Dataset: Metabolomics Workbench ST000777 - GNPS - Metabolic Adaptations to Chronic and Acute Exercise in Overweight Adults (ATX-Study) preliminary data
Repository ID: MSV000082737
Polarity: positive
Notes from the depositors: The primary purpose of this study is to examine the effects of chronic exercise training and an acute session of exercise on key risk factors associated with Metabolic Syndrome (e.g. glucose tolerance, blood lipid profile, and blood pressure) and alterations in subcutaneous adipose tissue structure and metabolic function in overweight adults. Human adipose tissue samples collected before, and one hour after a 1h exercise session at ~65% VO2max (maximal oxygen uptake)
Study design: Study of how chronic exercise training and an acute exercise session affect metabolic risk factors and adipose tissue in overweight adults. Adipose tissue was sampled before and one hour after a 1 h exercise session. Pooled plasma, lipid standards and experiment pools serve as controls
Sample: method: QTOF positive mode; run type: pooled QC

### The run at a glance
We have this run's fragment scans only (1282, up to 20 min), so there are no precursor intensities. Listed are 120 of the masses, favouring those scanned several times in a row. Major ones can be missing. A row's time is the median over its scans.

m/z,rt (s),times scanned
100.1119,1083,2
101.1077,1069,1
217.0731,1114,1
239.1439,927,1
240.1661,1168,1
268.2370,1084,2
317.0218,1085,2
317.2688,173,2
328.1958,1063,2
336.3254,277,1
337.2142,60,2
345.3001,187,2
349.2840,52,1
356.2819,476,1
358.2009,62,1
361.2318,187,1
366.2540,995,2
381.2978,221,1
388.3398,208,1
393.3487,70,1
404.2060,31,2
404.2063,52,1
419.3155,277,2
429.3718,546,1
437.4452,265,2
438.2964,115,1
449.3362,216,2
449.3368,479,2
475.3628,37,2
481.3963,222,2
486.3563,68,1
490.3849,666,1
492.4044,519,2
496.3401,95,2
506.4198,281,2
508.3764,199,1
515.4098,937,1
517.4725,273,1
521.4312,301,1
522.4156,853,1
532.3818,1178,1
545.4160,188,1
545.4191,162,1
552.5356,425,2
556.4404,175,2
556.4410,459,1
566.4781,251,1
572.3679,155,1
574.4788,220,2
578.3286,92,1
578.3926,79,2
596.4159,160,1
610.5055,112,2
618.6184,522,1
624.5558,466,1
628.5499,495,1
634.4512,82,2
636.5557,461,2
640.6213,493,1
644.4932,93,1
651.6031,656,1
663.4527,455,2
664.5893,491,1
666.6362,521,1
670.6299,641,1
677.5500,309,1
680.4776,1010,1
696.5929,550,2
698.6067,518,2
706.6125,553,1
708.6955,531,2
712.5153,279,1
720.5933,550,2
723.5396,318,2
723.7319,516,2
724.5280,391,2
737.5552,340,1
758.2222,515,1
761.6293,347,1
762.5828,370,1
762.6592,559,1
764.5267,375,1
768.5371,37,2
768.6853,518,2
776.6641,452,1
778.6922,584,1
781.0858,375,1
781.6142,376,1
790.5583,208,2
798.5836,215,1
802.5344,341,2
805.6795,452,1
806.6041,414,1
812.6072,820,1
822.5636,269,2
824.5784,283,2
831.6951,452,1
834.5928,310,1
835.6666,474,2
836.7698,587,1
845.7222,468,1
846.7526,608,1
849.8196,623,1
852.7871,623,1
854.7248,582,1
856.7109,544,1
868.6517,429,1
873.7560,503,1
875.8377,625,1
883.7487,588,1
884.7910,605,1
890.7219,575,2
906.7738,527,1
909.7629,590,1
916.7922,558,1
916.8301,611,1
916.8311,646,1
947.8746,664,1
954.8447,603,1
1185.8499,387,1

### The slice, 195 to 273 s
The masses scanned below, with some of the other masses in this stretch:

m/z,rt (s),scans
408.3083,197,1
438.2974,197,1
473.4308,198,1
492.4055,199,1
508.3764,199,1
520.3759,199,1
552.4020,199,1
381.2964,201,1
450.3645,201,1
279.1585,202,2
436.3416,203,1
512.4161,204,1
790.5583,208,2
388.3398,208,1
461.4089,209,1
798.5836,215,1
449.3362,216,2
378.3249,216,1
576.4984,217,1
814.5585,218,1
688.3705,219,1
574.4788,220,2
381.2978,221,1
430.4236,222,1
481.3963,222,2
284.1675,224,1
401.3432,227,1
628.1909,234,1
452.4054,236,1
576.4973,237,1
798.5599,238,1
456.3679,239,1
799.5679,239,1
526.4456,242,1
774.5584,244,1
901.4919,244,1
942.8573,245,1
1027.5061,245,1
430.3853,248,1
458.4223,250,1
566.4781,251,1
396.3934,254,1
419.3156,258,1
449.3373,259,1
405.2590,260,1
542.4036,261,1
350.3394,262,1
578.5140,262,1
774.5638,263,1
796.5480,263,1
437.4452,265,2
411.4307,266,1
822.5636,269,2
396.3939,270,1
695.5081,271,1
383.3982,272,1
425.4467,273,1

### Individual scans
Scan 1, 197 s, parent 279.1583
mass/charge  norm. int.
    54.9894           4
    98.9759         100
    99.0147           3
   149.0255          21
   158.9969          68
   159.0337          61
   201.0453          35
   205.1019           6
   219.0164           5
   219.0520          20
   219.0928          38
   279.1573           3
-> Likely calcium adduct ion: CaC10H27N2O4+. (p = 0.73)

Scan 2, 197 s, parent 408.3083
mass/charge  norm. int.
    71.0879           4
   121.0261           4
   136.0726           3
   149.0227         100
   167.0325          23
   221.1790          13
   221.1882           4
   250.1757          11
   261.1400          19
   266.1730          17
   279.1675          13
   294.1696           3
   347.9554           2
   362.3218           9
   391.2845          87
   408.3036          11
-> Ion C24H42NO4+, likely [M+NH4]+ of C24H38O4; structure open.

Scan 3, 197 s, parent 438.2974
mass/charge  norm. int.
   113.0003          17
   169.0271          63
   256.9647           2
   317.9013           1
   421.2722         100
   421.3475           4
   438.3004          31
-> Losses from the precursor: NH3 to 421.2722. Tentative formulas, best first: C21H45NO6P+, score 0.77; C26H41NNaO3+, score 0.17. Assuming C21H45NO6P+: assigned product ions: 421.2722 C21H42O6P+, 169.0271 C4H10O5P+, 113.0003 CH6O4P+.

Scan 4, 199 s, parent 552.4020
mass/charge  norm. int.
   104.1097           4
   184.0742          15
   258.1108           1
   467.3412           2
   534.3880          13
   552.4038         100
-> Tentatively the lipid LPC 20:0 (C28H58NO7P, [M+H]+).

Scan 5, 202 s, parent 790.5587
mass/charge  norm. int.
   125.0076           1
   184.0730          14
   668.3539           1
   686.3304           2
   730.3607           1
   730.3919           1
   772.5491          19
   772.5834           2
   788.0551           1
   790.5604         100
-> Tentative composition C42H81NO10P+. (p = 0.56). Likely class: Glycerophospholipids.
Fragment ions:
- 790.5604: C42H81NO10P+ (precursor)
- 772.5491: C42H79NO9P+ (loss of H2O)

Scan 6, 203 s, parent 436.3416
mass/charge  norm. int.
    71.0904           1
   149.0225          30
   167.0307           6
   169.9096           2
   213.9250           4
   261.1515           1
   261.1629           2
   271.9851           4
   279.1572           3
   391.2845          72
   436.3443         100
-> [M+NH4]+ of C26H42O4; a weak lead is Diisononyl phthalate, CC(C)CCCCCCOC(=O)c1ccccc1C(=O)OCCCCCCC(C)C or something close to it. A better scan would help confirm this. (p = 0.53).
Fragment ions:
- 436.3443: C26H46NO4+ (precursor)
- 391.2845: C24H39O4+ (loss of C2H7N)
Candidates for C26H42O4 [M+NH4]+, with the chance of each:
- Diisononyl phthalate, CC(C)CCCCCCOC(=O)c1ccccc1C(=O)OCCCCCCC(C)C 37%
- Dinonyl phthalate, CCCCCCCCCOC(=O)c1ccccc1C(=O)OCCCCCCCCC 6%
- Di(2,6-dimethyl-4-heptyl) phthalate, CC(C)CC(CC(C)C)OC(=O)c1ccccc1C(=O)OC(CC(C)C)CC(C)C 4%
- Octyl decyl phthalate, CCCCCCCCCCOC(=O)c1ccccc1C(=O)OCCCCCCCC 4%
- 2-octadecoxycarbonylbenzoic acid, CCCCCCCCCCCCCCCCCCOC(=O)c1ccccc1C(=O)O 3%
- not listed 46%

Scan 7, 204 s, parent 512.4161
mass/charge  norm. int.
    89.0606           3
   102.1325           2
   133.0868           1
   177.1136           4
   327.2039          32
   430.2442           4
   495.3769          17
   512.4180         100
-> Tentative composition C26H58NO8+. The call may need more than this one scan. (p = 0.55).
Fragment ions:
- 512.4180: C26H58NO8+ (precursor)
- 327.2039: C14H31O8+
- 177.1136: C8H17O4+
- 89.0606: C4H9O2+
Candidates for C26H54O8 [M+NH4]+, with the chance of each:
- Dodecylheptaglycol, CCCCCCCCCCCCOCCOCCOCCOCCOCCOCCOCCO 33%
- not listed 67%

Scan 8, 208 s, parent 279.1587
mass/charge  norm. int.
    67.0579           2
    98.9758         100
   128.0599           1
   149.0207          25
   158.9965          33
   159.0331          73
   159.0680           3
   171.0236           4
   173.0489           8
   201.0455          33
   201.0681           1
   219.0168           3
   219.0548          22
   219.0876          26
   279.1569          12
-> Likely calcium adduct ion: CaC10H27N2O4+. (p = 0.73)

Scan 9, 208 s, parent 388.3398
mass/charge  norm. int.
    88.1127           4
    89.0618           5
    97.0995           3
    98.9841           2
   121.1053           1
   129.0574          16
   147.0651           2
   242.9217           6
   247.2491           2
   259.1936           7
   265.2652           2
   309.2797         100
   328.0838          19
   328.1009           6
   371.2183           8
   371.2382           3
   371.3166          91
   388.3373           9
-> Losses from the precursor: NH3 to 371.3166. Tentative formulas, best first: C22H46NO4+, score 0.73. Assuming C22H46NO4+: assigned ions: 371.3166 C22H43O4+, 309.2797 C20H37O2+.

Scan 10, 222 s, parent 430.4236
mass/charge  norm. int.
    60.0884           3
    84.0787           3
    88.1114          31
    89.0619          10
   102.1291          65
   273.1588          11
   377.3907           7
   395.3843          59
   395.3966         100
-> Tentative composition C26H56NO3+.

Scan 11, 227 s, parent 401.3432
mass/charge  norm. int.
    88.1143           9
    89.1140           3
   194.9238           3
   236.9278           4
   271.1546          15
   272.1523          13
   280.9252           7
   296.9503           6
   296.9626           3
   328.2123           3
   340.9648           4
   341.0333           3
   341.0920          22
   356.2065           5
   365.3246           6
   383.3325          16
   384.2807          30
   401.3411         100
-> Tentative composition C27H45O2+. A better scan would help confirm this.

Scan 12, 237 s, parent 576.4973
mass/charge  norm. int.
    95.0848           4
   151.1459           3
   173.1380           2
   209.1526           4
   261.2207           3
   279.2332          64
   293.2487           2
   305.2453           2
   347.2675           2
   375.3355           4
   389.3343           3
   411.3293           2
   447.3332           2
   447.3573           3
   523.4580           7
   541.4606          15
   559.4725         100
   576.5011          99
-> Tentative composition C36H66NO4+. The call may need more than this one scan. (p = 0.55).
Fragment ions:
- 576.5011: C36H66NO4+ (precursor)
- 559.4725: C36H63O4+ (loss of NH3)
- 279.2332: C18H31O2+

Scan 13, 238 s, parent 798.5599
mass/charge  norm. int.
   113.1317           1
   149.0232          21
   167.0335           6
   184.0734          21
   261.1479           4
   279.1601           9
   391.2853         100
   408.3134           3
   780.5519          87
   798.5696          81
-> Ion C44H81NO9P+, likely [M+H]+ of C44H80NO9P; structure open. (p = 0.90).
Fragment ions:
- 798.5696: C44H81NO9P+ (precursor)
- 391.2853: C24H39O4+
- 279.1601: C16H23O4+
- 184.0734: C5H15NO4P+
- 149.0232: C8H5O3+

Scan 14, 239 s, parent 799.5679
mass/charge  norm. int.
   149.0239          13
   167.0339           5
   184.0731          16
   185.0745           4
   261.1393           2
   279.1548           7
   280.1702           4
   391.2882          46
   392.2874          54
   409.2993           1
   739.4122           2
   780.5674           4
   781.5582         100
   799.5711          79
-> Tentative composition C44H81NO9P+. The selected precursor is its M+1 isotope peak. (p = 0.88)

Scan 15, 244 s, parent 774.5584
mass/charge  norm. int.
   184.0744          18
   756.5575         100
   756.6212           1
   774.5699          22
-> Likely the lipid PC 34:2;O (C42H80NO9P, [M+H]+). (p = 0.80).
Fragment ions:
- 774.5699: C42H81NO9P+ (precursor)
- 756.5575: C42H79NO8P+ (loss of H2O)
- 184.0744: C5H15NO4P+

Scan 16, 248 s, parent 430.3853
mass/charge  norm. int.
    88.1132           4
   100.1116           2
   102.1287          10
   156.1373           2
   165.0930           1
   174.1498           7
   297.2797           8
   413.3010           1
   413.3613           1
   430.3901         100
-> Low-mass fragments fit 102.1287 C6H16N+, 88.1132 C5H14N+.

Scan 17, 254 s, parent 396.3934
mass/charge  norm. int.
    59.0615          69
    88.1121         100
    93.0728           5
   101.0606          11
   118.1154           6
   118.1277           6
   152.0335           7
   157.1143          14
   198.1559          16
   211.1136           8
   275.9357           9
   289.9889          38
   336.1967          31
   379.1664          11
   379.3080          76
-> Low-mass fragments fit 101.0606 C5H9O2+, 88.1121 C5H14N+, 59.0615 C2H7N2+.

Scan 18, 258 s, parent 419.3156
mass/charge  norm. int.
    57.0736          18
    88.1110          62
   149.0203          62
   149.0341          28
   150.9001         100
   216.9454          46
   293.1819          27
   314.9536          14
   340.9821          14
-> Tentative composition C26H43O4+.

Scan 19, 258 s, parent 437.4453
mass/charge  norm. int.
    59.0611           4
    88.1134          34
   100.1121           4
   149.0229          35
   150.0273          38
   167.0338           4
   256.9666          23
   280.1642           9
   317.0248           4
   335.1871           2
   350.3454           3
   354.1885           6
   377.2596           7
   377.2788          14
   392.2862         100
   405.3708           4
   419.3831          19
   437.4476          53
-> Tentative composition C28H57N2O+. A better scan would help confirm this.

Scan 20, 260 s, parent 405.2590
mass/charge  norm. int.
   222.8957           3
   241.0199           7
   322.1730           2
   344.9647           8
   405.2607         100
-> Tentative composition C22H38NaO5+. This ion alone may not settle the call.

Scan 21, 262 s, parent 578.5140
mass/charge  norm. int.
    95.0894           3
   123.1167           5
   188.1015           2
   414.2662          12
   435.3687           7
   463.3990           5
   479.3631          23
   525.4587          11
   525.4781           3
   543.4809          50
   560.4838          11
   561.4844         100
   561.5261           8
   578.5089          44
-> Tentative composition C36H68NO4+. A better scan would help confirm this.

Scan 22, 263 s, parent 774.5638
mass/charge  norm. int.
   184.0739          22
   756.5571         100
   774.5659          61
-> Likely the lipid PC 34:2;O (C42H80NO9P, [M+H]+). (p = 0.75).
Fragment ions:
- 774.5659: C42H81NO9P+ (precursor)
- 756.5571: C42H79NO8P+ (loss of H2O)
- 184.0739: C5H15NO4P+

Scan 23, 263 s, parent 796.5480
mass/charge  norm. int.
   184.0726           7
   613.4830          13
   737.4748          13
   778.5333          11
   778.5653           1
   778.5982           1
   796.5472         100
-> Comes out with scan 22, and the two masses fit one molecule, C42H80NO9P, as [M+H]+ there and [M+Na]+ here. Tentatively the lipid PC 34:2;O (C42H80NO9P, [M+Na]+). This ion alone may not settle the call. (p = 0.70).
Fragment ions:
- 796.5472: C42H80NNaO9P+ (precursor)
- 737.4748: C39H71NaO9P+ (loss of C3H9N)

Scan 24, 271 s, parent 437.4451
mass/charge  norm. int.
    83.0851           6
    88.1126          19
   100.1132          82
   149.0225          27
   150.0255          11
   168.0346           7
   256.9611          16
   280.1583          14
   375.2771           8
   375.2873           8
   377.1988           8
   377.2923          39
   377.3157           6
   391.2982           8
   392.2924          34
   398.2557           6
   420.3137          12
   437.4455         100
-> Low-mass fragments fit 100.1132 C6H14N+, 88.1126 C5H14N+, 83.0851 C6H11+.

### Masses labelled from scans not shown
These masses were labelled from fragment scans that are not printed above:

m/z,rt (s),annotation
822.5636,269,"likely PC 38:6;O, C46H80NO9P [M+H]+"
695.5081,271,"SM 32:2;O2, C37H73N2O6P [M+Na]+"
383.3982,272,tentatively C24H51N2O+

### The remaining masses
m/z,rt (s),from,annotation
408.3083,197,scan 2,probably C24H38O4 [M+NH4]+
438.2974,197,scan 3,unlabelled
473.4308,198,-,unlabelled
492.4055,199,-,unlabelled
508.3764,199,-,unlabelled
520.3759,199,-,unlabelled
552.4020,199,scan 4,"tentatively LPC 20:0, C28H58NO7P [M+H]+"
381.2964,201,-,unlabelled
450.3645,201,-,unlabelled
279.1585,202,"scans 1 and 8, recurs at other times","probably a calcium adduct ion (perhaps background, or a peak's tail)"
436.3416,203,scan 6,"tentatively Diisononyl phthalate or an isomer, C26H42O4 [M+NH4]+, usually a lab contaminant"
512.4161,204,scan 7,tentatively C26H58NO8+
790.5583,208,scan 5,tentatively C42H81NO10P+
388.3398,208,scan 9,unlabelled
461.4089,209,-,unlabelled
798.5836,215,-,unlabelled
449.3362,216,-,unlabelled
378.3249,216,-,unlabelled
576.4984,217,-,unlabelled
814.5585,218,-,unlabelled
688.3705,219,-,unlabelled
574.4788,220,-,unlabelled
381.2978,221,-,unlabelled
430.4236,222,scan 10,tentatively C26H56NO3+
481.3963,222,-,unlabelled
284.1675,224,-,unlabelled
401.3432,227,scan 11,tentatively C27H45O2+
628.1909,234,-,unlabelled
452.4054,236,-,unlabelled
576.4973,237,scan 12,tentatively C36H66NO4+
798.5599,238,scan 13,probably C44H80NO9P [M+H]+
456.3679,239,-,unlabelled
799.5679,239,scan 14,perhaps an isotope peak of C44H81NO9P+
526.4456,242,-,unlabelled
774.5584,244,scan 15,"likely PC 34:2;O, C42H80NO9P [M+H]+"
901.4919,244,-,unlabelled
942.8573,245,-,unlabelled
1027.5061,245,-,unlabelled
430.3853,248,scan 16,unlabelled
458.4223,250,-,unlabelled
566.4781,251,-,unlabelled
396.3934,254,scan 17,unlabelled
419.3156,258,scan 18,tentatively C26H43O4+
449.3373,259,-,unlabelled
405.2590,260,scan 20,tentatively C22H38NaO5+
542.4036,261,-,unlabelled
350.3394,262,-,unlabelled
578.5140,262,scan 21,tentatively C36H68NO4+
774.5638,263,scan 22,"likely PC 34:2;O, C42H80NO9P [M+H]+"
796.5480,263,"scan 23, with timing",probably [M+Na]+ of the molecule that gives 774.5638 (likely PC 34:2;O)
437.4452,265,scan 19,tentatively C28H57N2O+
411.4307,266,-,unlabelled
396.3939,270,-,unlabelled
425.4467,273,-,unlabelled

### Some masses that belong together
- At 263 s, 2 masses probably come from one molecule, likely PC 34:2;O (C42H80NO9P): 774.5638 [M+H]+ and 796.5480 [M+Na]+.